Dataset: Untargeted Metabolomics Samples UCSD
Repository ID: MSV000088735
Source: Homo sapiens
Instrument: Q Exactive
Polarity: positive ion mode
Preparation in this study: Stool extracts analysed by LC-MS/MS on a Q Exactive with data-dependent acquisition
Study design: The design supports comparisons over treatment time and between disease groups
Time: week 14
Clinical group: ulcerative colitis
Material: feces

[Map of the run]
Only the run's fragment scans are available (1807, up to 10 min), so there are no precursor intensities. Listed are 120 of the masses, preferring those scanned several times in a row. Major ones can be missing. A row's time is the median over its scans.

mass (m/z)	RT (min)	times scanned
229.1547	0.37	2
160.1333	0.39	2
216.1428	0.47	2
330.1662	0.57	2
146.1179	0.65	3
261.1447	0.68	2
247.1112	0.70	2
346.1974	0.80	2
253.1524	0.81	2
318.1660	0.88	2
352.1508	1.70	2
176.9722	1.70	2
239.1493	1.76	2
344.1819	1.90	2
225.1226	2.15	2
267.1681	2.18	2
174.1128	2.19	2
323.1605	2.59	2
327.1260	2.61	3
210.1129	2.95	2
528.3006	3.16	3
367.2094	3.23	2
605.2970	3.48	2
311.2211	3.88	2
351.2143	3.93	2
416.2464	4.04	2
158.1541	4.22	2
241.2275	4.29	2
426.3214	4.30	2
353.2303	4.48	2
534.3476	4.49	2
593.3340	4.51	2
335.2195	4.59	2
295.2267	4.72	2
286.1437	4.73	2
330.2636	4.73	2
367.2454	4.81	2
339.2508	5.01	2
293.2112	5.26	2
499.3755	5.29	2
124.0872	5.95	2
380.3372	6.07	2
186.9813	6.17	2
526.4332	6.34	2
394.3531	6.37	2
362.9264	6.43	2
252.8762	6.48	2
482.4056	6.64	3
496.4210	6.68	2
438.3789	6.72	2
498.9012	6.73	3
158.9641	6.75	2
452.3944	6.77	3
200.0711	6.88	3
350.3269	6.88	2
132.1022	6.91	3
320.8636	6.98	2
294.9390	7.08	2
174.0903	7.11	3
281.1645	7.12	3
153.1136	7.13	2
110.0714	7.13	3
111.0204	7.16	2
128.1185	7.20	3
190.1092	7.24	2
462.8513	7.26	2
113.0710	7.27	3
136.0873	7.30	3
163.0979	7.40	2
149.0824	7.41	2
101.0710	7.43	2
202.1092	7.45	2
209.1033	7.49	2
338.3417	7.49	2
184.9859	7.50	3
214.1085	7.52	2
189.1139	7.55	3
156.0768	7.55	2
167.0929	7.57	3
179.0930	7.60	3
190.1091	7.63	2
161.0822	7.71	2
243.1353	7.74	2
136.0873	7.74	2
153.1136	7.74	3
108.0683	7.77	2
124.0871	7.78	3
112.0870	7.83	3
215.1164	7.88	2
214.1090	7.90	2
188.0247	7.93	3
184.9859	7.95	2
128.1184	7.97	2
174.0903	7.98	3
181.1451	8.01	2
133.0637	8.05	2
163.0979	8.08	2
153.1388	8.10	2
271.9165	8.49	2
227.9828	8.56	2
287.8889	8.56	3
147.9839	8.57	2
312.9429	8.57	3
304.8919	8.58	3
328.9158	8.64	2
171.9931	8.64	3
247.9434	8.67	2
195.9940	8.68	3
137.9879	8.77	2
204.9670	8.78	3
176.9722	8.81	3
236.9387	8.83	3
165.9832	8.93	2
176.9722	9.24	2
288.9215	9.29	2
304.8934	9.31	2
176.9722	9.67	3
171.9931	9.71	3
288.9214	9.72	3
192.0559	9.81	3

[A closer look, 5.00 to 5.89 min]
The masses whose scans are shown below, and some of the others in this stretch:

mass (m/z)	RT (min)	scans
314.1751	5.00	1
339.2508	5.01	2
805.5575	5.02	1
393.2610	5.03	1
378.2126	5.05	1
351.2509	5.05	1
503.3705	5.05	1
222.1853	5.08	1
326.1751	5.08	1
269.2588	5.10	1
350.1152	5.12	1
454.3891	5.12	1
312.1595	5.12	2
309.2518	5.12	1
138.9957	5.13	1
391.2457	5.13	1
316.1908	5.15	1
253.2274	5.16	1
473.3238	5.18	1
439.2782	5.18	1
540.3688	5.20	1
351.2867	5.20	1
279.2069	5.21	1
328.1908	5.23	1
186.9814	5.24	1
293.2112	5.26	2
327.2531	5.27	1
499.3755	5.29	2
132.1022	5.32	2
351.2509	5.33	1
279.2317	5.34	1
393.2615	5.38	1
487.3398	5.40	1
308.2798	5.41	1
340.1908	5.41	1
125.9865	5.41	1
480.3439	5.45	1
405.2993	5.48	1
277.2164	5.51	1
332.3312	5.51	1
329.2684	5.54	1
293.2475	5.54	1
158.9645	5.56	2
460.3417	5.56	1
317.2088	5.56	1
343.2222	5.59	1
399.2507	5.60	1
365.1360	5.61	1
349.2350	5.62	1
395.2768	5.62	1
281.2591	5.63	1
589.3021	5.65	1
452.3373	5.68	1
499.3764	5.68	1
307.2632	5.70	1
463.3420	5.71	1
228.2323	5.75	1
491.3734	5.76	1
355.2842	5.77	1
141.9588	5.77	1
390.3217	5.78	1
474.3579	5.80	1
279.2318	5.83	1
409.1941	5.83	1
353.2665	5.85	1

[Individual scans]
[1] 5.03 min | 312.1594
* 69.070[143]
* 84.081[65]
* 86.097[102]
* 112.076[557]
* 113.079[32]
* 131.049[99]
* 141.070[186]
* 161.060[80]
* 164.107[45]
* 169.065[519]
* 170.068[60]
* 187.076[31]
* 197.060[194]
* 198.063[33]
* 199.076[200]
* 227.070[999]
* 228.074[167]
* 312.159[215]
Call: [M+H]+ of C19H21NO3, probably Piperettine, O=C(C=CC=CC=Cc1ccc2c(c1)OCO2)N1CCCCC1. Confidence 0.72. Class: Benzodioxoles.
Chance of each structure for C19H21NO3 [M+H]+: Piperettine, O=C(C=CC=CC=Cc1ccc2c(c1)OCO2)N1CCCCC1: 0.72; something else: 0.28
Annotated peaks: m/z 69.070 C5H9+; m/z 84.081 C5H10N+ tetrahydropyridinium (piperidine type); m/z 86.097 C5H12N+ from *N1CCCCC1; m/z 112.076 C6H10NO+ from *C(=O)N1CCCCC1; m/z 131.049 C9H7O+; m/z 141.070 C11H9+; m/z 161.060 C10H9O2+; m/z 164.107 C10H14NO+ from *C=CC=CC(=O)N1CCCCC1; m/z 169.065 C12H9O+; m/z 197.060 C13H9O2+; m/z 199.076 C13H11O2+ from *C=CC=CC=Cc1ccc2c(c1)OCO2; m/z 227.070 C14H11O3+ from *C(=O)C=CC=CC=Cc1ccc2c(c1)OCO2; m/z 312.159 C19H22NO3+ precursor

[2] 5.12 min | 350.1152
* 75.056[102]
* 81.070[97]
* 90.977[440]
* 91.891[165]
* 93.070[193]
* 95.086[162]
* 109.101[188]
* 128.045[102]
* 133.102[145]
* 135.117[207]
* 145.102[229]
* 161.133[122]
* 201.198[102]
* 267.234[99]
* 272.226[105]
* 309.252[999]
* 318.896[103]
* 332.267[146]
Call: Comes out with scan 1, and together they fit one molecule, C19H21NO3, as [M+H]+ there and [M+K]+ here. Without that clue: By mass alone: 161.133 C12H17+, 145.102 C11H13+, 135.117 C10H15+, 133.102 C10H13+, 109.101 C8H13+, 95.086 C7H11+, 93.070 C7H9+, 81.070 C6H9+, 75.056 C2H7N2O+.

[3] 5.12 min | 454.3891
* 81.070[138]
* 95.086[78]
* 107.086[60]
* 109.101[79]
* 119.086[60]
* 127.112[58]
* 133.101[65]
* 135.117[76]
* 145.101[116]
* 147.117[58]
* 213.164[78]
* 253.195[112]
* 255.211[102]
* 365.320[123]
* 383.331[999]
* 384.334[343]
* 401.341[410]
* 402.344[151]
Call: [M+NH4]+ of C27H48O4: 5beta-cholestane-3alpha,7alpha,12alpha,26-tetrol, CC(CO)CCCC(C)C1CCC2C3C(O)CC4CC(O)CCC4(C)C3CC(O)C12C, or an isomer much like it. Confidence 0.92. Class: Steroids and steroid derivatives.
Chance of each structure for C27H48O4 [M+NH4]+: 5beta-cholestane-3alpha,7alpha,12alpha,26-tetrol, CC(CO)CCCC(C)C1CCC2C3C(O)CC4CC(O)CCC4(C)C3CC(O)C12C: 0.42; 5beta-Cholestane-3alpha,7alpha,12alpha,23-tetrol, CC(C)CC(O)CC(C)C1CCC2C3C(O)CC4CC(O)CCC4(C)C3CC(O)C12C: 0.05; Cholestane-3,7,12,25-tetrol, CC(CCCC(C)(C)O)C1CCC2C3C(O)CC4CC(O)CCC4(C)C3CC(O)C12C: 0.04; 5alpha-Cholestane-3alpha,7alpha,16alpha,26-tetrol, CC(CO)CCCC(C)C1C(O)CC2C3C(O)CC4CC(O)CCC4(C)C3CCC21C: 0.04; 5beta-cholestane-3alpha,7alpha,12alpha,24-tetrol, CC(C)C(O)CCC(C)C1CCC2C3C(O)CC4CC(O)CCC4(C)C3CC(O)C12C: 0.03; something else: 0.42
Annotated peaks: m/z 81.070 C6H9+; m/z 95.086 C7H11+; m/z 107.086 C8H11+; m/z 109.101 C8H13+; m/z 119.086 C9H11+; m/z 127.112 C8H15O+; m/z 133.101 C10H13+; m/z 135.117 C10H15+; m/z 145.101 C11H13+; m/z 147.117 C11H15+; m/z 213.164 C16H21+; m/z 365.320 C27H41+; m/z 383.331 C27H43O+; m/z 401.341 C27H45O2+

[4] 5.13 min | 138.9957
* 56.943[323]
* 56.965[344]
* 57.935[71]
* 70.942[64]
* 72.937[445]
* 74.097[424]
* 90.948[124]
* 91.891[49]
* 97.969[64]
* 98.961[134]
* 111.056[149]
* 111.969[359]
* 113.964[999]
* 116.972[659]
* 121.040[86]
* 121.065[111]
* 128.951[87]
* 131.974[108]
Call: Likely inorganic or metal-containing ion. Confidence 0.80.

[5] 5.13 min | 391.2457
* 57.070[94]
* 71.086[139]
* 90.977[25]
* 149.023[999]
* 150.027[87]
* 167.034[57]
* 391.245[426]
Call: Ion formula probably C21H36NaO5+. This spectrum alone may not be enough to confirm it. Confidence 0.52.
Annotated peaks: m/z 57.070 C4H9+; m/z 71.086 C5H11+; m/z 149.023 C8H5O3+; m/z 167.034 C8H7O4+; m/z 391.245 C21H36NaO5+ precursor

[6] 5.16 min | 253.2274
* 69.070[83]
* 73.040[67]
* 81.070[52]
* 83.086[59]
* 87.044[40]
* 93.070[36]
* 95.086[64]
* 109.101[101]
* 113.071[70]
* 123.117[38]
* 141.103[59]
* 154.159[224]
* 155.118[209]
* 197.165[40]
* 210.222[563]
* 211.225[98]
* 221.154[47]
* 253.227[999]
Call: Ion formula probably C15H29N2O+. Confidence 0.68.
Annotated peaks: m/z 69.070 C5H9+; m/z 73.040 C2H5N2O+; m/z 81.070 C6H9+; m/z 83.086 C6H11+; m/z 93.070 C7H9+; m/z 95.086 C7H11+; m/z 109.101 C8H13+; m/z 113.071 C5H9N2O+; m/z 123.117 C9H15+; m/z 141.103 C7H13N2O+; m/z 154.159 C10H20N+; m/z 155.118 C8H15N2O+; m/z 197.165 C11H21N2O+; m/z 210.222 C14H28N+; m/z 253.227 C15H29N2O+ precursor

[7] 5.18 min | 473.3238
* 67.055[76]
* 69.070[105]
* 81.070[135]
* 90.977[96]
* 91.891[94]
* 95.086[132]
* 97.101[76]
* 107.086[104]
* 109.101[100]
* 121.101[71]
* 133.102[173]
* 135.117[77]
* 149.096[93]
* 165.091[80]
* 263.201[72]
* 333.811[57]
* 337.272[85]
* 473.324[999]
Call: Ion C27H46NaO5+, likely [M+Na]+ of C27H46O5; structure open. This scan alone may not settle the call. Confidence 0.85.
Annotated peaks: m/z 67.055 C5H7+; m/z 69.070 C5H9+; m/z 81.070 C6H9+; m/z 95.086 C7H11+; m/z 97.101 C7H13+; m/z 107.086 C8H11+; m/z 109.101 C8H13+; m/z 121.101 C9H13+; m/z 133.102 C10H13+; m/z 135.117 C10H15+; m/z 149.096 C10H13O+; m/z 165.091 C10H13O2+; m/z 263.201 C17H27O2+; m/z 337.272 C19H38NaO3+; m/z 473.324 C27H46NaO5+ precursor

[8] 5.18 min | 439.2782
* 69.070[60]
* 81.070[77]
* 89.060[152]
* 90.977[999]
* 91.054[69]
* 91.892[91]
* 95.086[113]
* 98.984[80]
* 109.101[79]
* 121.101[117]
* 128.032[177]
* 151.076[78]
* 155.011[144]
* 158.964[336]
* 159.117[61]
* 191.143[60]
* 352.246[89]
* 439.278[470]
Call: Ion C21H40N2NaO6+, likely [M+Na]+ of C21H40N2O6; structure open. This scan alone may not settle the call. Confidence 0.90.
Annotated peaks: m/z 69.070 C5H9+; m/z 81.070 C6H9+; m/z 91.054 C7H7+; m/z 95.086 C7H11+; m/z 109.101 C8H13+; m/z 121.101 C9H13+; m/z 128.032 C3H7NNaO3+; m/z 151.076 C9H11O2+; m/z 159.117 C12H15+; m/z 191.143 C13H19O+; m/z 352.246 C18H35NNaO4+; m/z 439.278 C21H40N2NaO6+ precursor

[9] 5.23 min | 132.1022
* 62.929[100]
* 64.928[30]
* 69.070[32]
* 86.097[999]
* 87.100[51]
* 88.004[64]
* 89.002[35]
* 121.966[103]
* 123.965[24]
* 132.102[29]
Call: Ion C6H14NO2+, likely [M+H]+ of C6H13NO2; structure open. Confidence 0.99. Class: Carboxylic acids and derivatives.
Chance of each structure for C6H13NO2 [M+H]+: Leucine, CC(C)CC(N)C(=O)O: 0.40; Isoleucine, CCC(C)C(N)C(=O)O: 0.13; something else: 0.47
Annotated peaks: m/z 86.097 C5H12N+; m/z 132.102 C6H14NO2+ precursor

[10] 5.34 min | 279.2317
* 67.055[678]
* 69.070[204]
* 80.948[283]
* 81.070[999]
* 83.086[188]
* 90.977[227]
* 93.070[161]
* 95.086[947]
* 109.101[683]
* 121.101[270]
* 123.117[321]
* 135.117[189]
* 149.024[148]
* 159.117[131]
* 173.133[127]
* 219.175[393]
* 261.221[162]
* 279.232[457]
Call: Ion formula C18H31O2+; adduct and structure open. Confidence 1.00.
Annotated peaks: m/z 67.055 C5H7+; m/z 69.070 C5H9+; m/z 81.070 C6H9+; m/z 83.086 C6H11+; m/z 93.070 C7H9+; m/z 95.086 C7H11+; m/z 109.101 C8H13+; m/z 121.101 C9H13+; m/z 123.117 C9H15+; m/z 135.117 C10H15+; m/z 219.175 C15H23O+; m/z 261.221 C18H29O+; m/z 279.232 C18H31O2+ precursor

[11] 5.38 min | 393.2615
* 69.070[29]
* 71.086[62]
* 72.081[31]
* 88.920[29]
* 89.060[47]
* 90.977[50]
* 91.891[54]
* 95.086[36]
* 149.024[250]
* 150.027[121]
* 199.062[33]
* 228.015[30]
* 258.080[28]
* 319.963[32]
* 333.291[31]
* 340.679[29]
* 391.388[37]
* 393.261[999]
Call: By mass alone: 95.086 C7H11+, 89.060 C4H9O2+, 72.081 C4H10N+, 71.086 C5H11+, 69.070 C5H9+.

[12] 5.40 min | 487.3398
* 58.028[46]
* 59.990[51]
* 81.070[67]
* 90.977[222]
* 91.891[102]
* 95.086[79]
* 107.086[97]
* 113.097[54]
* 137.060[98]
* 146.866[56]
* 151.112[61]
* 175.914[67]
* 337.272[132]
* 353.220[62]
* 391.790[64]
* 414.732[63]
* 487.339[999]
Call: Ion formula probably C28H48NaO5+. This ion alone may not settle the call.

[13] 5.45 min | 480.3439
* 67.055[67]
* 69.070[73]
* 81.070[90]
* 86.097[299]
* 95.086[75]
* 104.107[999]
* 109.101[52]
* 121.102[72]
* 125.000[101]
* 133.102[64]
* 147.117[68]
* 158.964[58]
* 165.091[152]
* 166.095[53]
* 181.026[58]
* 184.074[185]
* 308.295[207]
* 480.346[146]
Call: Likely the lipid LPC O-16:1 (C24H50NO6P, [M+H]+). Confidence 0.85.
Annotated peaks: m/z 67.055 C5H7+; m/z 69.070 C5H9+; m/z 81.070 C6H9+; m/z 86.097 C5H12N+; m/z 95.086 C7H11+; m/z 104.107 C5H14NO+; m/z 109.101 C8H13+; m/z 121.102 C9H13+; m/z 125.000 C2H6O4P+; m/z 133.102 C10H13+; m/z 147.117 C11H15+; m/z 165.091 C10H13O2+; m/z 181.026 C5H10O5P+; m/z 184.074 C5H15NO4P+; m/z 308.295 C20H38NO+; m/z 480.346 C24H51NO6P+ precursor

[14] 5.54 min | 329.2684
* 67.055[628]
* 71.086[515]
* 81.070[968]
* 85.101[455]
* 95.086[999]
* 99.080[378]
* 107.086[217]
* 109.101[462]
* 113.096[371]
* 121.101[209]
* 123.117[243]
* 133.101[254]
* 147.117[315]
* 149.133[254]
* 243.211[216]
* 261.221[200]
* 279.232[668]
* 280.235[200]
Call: Tentatively the lipid FA 18:1;O2 methyl ester (C19H36O4, [M+H]+). Confidence 0.58.
Annotated peaks: m/z 67.055 C5H7+; m/z 71.086 C5H11+; m/z 81.070 C6H9+; m/z 85.101 C6H13+; m/z 95.086 C7H11+; m/z 99.080 C6H11O+; m/z 107.086 C8H11+; m/z 109.101 C8H13+; m/z 113.096 C7H13O+; m/z 121.101 C9H13+; m/z 123.117 C9H15+; m/z 133.101 C10H13+; m/z 147.117 C11H15+; m/z 149.133 C11H17+; m/z 243.211 C18H27+; m/z 261.221 C18H29O+; m/z 279.232 C18H31O2+

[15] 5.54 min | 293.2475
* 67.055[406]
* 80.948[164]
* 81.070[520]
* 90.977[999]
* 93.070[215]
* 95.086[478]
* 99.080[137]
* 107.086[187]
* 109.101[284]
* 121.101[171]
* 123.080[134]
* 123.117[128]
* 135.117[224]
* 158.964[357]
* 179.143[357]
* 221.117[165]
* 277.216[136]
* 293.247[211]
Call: Elutes with scan 14, and together they fit one molecule, C19H36O4, as [M+H]+ there and [M+H-2H2O]+ here. That would make the ion C19H33O2+.
Annotated peaks: m/z 67.055 C5H7+; m/z 81.070 C6H9+; m/z 93.070 C7H9+; m/z 95.086 C7H11+; m/z 99.080 C6H11O+; m/z 107.086 C8H11+; m/z 109.101 C8H13+; m/z 121.101 C9H13+; m/z 123.080 C8H11O+; m/z 123.117 C9H15+; m/z 135.117 C10H15+; m/z 179.143 C12H19O+; m/z 277.216 C18H29O2+; m/z 293.247 C19H33O2+ precursor

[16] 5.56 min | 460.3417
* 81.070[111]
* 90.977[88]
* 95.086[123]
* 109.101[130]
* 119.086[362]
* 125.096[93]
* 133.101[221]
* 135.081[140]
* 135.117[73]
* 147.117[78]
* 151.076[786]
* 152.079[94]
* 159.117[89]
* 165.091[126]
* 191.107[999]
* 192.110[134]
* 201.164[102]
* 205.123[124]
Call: Tentatively COc1cc(C)c2c(c1)CCC(C)(CCC=C(C)CCC=C(C)CCCC(C)C(=O)O)O2 or a related isomer (C28H42O4, [M+NH4]+). Confidence 0.50. Class: Prenol lipids.
Annotated peaks: m/z 81.070 C6H9+; m/z 95.086 C7H11+; m/z 109.101 C8H13+; m/z 119.086 C9H11+; m/z 125.096 C8H13O+; m/z 133.101 C10H13+; m/z 135.081 C9H11O+; m/z 135.117 C10H15+; m/z 147.117 C11H15+; m/z 151.076 C9H11O2+; m/z 159.117 C12H15+; m/z 165.091 C10H13O2+; m/z 191.107 C12H15O2+; m/z 201.164 C15H21+; m/z 205.123 C13H17O2+

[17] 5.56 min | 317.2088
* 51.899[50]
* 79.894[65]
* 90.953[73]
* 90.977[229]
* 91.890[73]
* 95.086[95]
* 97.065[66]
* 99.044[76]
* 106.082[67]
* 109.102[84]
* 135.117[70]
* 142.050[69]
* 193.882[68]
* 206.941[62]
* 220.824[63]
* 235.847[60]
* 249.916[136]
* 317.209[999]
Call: Ion formula C18H30NaO3+; adduct and structure open. This ion alone may not settle the call.

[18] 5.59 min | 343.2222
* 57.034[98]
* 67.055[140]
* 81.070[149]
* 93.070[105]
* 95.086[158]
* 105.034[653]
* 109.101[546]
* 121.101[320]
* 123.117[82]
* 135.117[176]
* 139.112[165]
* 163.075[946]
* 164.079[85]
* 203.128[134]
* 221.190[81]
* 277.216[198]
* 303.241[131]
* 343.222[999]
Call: By mass alone: 139.112 C9H15O+, 135.117 C10H15+, 123.117 C9H15+, 121.101 C9H13+, 109.101 C8H13+, 95.086 C7H11+, 93.070 C7H9+, 81.070 C6H9+, 67.055 C5H7+, 57.034 C3H5O+. Candidate ion formulas, none certain: C17H31N2O5+ 0.22.

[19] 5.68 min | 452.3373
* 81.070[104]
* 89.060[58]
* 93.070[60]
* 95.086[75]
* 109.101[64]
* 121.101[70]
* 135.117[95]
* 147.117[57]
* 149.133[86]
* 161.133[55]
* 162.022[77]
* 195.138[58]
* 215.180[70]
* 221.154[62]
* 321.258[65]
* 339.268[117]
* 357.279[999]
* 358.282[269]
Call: Ion C26H46NO5+, likely [M+NH4]+ of C26H42O5; structure open. Confidence 0.93.
Chance of each structure for C26H42O5 [M+NH4]+: CC(=O)OC1CCC2(C)C(CCC3C2CC(O)C2(C)C(C(C)CCC(=O)O)CCC32)C1: 0.25; CC(=O)OC1CCC2(C)C(C1)CC(O)C1C2CCC2(C)C(C(C)CCC(=O)O)CCC12: 0.13; CC(=O)OC1CC2CC(O)CCC2(C)C2CCC3(C)C(C(C)CCC(=O)O)CCC3C12: 0.13; CC(=O)OC1CC2C(CCC3CC(O)CCC32C)C2CCC(C(C)CCC(=O)O)C12C: 0.07; something else: 0.42
Annotated peaks: m/z 81.070 C6H9+; m/z 93.070 C7H9+; m/z 95.086 C7H11+; m/z 109.101 C8H13+; m/z 121.101 C9H13+; m/z 135.117 C10H15+; m/z 147.117 C11H15+; m/z 149.133 C11H17+; m/z 161.133 C12H17+; m/z 195.138 C12H19O2+; m/z 215.180 C16H23+; m/z 221.154 C14H21O2+; m/z 321.258 C24H33+; m/z 339.268 C24H35O+; m/z 357.279 C24H37O2+

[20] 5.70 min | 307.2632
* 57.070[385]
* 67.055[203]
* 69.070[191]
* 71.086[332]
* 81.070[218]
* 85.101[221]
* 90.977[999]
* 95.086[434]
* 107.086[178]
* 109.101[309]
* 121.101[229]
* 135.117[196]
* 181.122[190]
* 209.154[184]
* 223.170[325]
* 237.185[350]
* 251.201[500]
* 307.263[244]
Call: Ion formula C20H35O2+; adduct and structure open. Confidence 1.00.
Annotated peaks: m/z 57.070 C4H9+; m/z 67.055 C5H7+; m/z 69.070 C5H9+; m/z 71.086 C5H11+; m/z 81.070 C6H9+; m/z 85.101 C6H13+; m/z 95.086 C7H11+; m/z 107.086 C8H11+; m/z 109.101 C8H13+; m/z 121.101 C9H13+; m/z 135.117 C10H15+; m/z 181.122 C11H17O2+; m/z 209.154 C13H21O2+; m/z 223.170 C14H23O2+; m/z 237.185 C15H25O2+; m/z 251.201 C16H27O2+; m/z 307.263 C20H35O2+ precursor

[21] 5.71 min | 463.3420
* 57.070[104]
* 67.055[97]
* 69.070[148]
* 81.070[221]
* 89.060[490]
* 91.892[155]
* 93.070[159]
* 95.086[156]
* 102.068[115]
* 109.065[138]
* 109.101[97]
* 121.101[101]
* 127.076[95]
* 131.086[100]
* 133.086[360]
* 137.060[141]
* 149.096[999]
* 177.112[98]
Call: Ion formula probably C28H47O5+. Confidence 0.77.
Annotated peaks: m/z 57.070 C4H9+; m/z 67.055 C5H7+; m/z 69.070 C5H9+; m/z 81.070 C6H9+; m/z 93.070 C7H9+; m/z 95.086 C7H11+; m/z 109.065 C7H9O+; m/z 109.101 C8H13+; m/z 121.101 C9H13+; m/z 127.076 C7H11O2+; m/z 131.086 C10H11+; m/z 137.060 C8H9O2+; m/z 149.096 C10H13O+

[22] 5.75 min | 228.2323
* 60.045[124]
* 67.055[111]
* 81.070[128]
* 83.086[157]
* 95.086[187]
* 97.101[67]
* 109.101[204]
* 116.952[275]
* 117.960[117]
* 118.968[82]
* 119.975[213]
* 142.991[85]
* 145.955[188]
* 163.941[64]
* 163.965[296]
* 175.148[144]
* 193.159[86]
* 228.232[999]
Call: Ion formula probably C14H30NO+. This scan alone may not settle the call.

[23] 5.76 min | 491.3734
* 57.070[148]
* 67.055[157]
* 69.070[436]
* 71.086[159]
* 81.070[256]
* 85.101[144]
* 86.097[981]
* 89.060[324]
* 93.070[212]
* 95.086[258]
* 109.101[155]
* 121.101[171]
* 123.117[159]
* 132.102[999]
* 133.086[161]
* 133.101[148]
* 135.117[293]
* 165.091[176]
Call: By mass alone: 165.091 C10H13O2+, 135.117 C10H15+, 133.101 C10H13+, 133.086 C6H13O3+, 132.102 C6H14NO2+, 123.117 C9H15+, 121.101 C9H13+, 109.101 C8H13+, 95.086 C7H11+, 93.070 C7H9+, 89.060 C4H9O2+, 86.097 C5H12N+, 85.101 C6H13+, 81.070 C6H9+, 71.086 C5H11+, 69.070 C5H9+, 67.055 C5H7+, 57.070 C4H9+.

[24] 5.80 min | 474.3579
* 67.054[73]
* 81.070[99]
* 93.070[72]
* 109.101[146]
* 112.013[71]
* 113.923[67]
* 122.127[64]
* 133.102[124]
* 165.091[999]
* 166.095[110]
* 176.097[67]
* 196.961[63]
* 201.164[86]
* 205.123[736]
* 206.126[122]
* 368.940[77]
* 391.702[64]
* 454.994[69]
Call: Ion C29H48NO4+, likely [M+NH4]+ of C29H44O4; structure open. Confidence 0.77.
Chance of each structure for C29H44O4 [M+NH4]+: CC(=CCCC(C)=CCCC1(C)CCc2c(C)c(O)c(C)c(C)c2O1)CCC=C(CO)CO: 0.32; COc1cc(C)c(OC)c(CC=C(C)CC(O)C=C(C)CCC=C(C)C(O)CC=C(C)C)c1 (in silico): 0.07; something else: 0.61
Annotated peaks: m/z 67.054 C5H7+; m/z 81.070 C6H9+; m/z 93.070 C7H9+; m/z 109.101 C8H13+; m/z 133.102 C10H13+; m/z 165.091 C10H13O2+; m/z 201.164 C15H21+; m/z 205.123 C13H17O2+

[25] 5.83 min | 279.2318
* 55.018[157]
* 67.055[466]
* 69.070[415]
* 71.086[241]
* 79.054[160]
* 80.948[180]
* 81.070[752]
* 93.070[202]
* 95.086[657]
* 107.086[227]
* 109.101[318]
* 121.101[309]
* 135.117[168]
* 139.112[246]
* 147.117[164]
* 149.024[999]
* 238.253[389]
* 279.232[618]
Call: Ion formula C18H31O2+; adduct and structure open. Confidence 1.00. Class: Fatty Acyls.
Annotated peaks: m/z 55.018 C3H3O+; m/z 67.055 C5H7+; m/z 69.070 C5H9+; m/z 71.086 C5H11+; m/z 79.054 C6H7+; m/z 81.070 C6H9+; m/z 93.070 C7H9+; m/z 95.086 C7H11+; m/z 107.086 C8H11+; m/z 109.101 C8H13+; m/z 121.101 C9H13+; m/z 135.117 C10H15+; m/z 139.112 C9H15O+; m/z 147.117 C11H15+; m/z 279.232 C18H31O2+ precursor

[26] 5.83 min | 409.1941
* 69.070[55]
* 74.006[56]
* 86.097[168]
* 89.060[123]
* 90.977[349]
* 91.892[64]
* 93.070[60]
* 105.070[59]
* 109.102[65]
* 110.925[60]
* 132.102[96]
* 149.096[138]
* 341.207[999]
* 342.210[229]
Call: By mass alone: 149.096 C10H13O+, 132.102 C6H14NO2+, 109.102 C8H13+, 105.070 C8H9+, 93.070 C7H9+, 89.060 C4H9O2+, 86.097 C5H12N+, 69.070 C5H9+.

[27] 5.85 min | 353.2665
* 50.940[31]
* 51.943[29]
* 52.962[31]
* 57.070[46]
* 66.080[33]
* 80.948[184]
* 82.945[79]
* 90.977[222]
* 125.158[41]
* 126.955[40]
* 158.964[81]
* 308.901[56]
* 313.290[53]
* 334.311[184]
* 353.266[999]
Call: Ion formula C19H38NaO4+; adduct and structure open. This ion alone may not settle the call.

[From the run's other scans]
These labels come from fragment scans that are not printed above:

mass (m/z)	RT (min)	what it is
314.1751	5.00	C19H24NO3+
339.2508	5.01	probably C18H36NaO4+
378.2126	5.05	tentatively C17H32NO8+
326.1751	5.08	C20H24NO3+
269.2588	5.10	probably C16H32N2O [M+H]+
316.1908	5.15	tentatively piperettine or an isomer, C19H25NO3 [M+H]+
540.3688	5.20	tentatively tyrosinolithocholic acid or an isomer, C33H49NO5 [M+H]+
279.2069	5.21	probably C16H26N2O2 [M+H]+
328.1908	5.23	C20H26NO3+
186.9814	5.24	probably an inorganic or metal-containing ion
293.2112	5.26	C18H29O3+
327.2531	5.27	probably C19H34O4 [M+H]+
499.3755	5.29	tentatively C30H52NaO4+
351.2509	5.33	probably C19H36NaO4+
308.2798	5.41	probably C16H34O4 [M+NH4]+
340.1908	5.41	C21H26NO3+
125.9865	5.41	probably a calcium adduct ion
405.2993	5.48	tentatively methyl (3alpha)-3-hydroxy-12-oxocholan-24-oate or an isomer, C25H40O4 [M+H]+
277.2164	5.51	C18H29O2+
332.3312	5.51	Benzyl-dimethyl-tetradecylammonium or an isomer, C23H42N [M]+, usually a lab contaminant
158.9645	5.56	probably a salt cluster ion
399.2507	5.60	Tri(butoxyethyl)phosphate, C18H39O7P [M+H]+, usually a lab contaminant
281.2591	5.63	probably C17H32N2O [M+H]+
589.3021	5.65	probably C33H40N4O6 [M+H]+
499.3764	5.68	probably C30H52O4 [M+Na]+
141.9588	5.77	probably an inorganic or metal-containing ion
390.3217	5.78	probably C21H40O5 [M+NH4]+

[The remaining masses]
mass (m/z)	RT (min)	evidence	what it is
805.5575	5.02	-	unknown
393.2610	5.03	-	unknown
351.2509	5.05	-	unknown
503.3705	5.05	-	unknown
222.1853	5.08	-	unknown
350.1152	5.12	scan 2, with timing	probably [M+K]+ of the molecule that gives 312.1595 (likely Piperettine)
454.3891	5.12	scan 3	5beta-cholestane-3alpha,7alpha,12alpha,26-tetrol or an isomer, C27H48O4 [M+NH4]+
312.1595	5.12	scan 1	likely Piperettine, C19H21NO3 [M+H]+
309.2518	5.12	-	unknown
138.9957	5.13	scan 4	probably an inorganic or metal-containing ion
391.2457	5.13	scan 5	tentatively C21H36NaO5+
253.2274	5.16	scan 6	tentatively C15H29N2O+
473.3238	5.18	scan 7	probably C27H46O5 [M+Na]+
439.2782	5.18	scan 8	probably C21H40N2O6 [M+Na]+
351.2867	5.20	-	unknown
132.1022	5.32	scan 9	probably C6H13NO2 [M+H]+
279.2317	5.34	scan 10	C18H31O2+
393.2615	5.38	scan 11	unknown
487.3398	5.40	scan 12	tentatively C28H48NaO5+
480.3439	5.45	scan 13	likely LPC O-16:1, C24H50NO6P [M+H]+
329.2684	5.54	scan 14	tentatively FA 18:1;O2 methyl ester, C19H36O4 [M+H]+
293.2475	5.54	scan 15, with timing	probably [M+H-2H2O]+ of the molecule that gives 329.2684 (tentatively FA 18:1;O2 methyl ester)
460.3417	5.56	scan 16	tentatively COc1cc(C)c2c(c1)CCC(C)(CCC=C(C)CCC=C(C)CCCC(C)C(=O)O)O2 or an isomer, C28H42O4 [M+NH4]+
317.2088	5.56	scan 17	probably C18H30NaO3+
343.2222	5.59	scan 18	unknown
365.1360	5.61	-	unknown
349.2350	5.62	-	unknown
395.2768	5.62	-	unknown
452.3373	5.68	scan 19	probably C26H42O5 [M+NH4]+
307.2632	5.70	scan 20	C20H35O2+
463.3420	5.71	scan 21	tentatively C28H47O5+
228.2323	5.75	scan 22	tentatively C14H30NO+
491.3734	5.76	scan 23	unknown
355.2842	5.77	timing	probably [M+H-H2O]+ of the molecule that gives 390.3217 (C21H40O5)
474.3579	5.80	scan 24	probably C29H44O4 [M+NH4]+
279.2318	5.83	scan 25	C18H31O2+
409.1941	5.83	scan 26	unknown
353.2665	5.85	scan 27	probably C19H38NaO4+

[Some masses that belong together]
- At 5.12 min, 2 masses probably come from one molecule, likely Piperettine (C19H21NO3): 312.1595 [M+H]+ and 350.1152 [M+K]+.
- At 5.54 min, 2 masses probably come from one molecule, tentatively FA 18:1;O2 methyl ester (C19H36O4): 329.2684 [M+H]+ and 293.2475 [M+H-2H2O]+.
- At 5.78 min, 2 masses probably come from one molecule, C21H40O5: 390.3217 [M+NH4]+ and 355.2842 [M+H-H2O]+.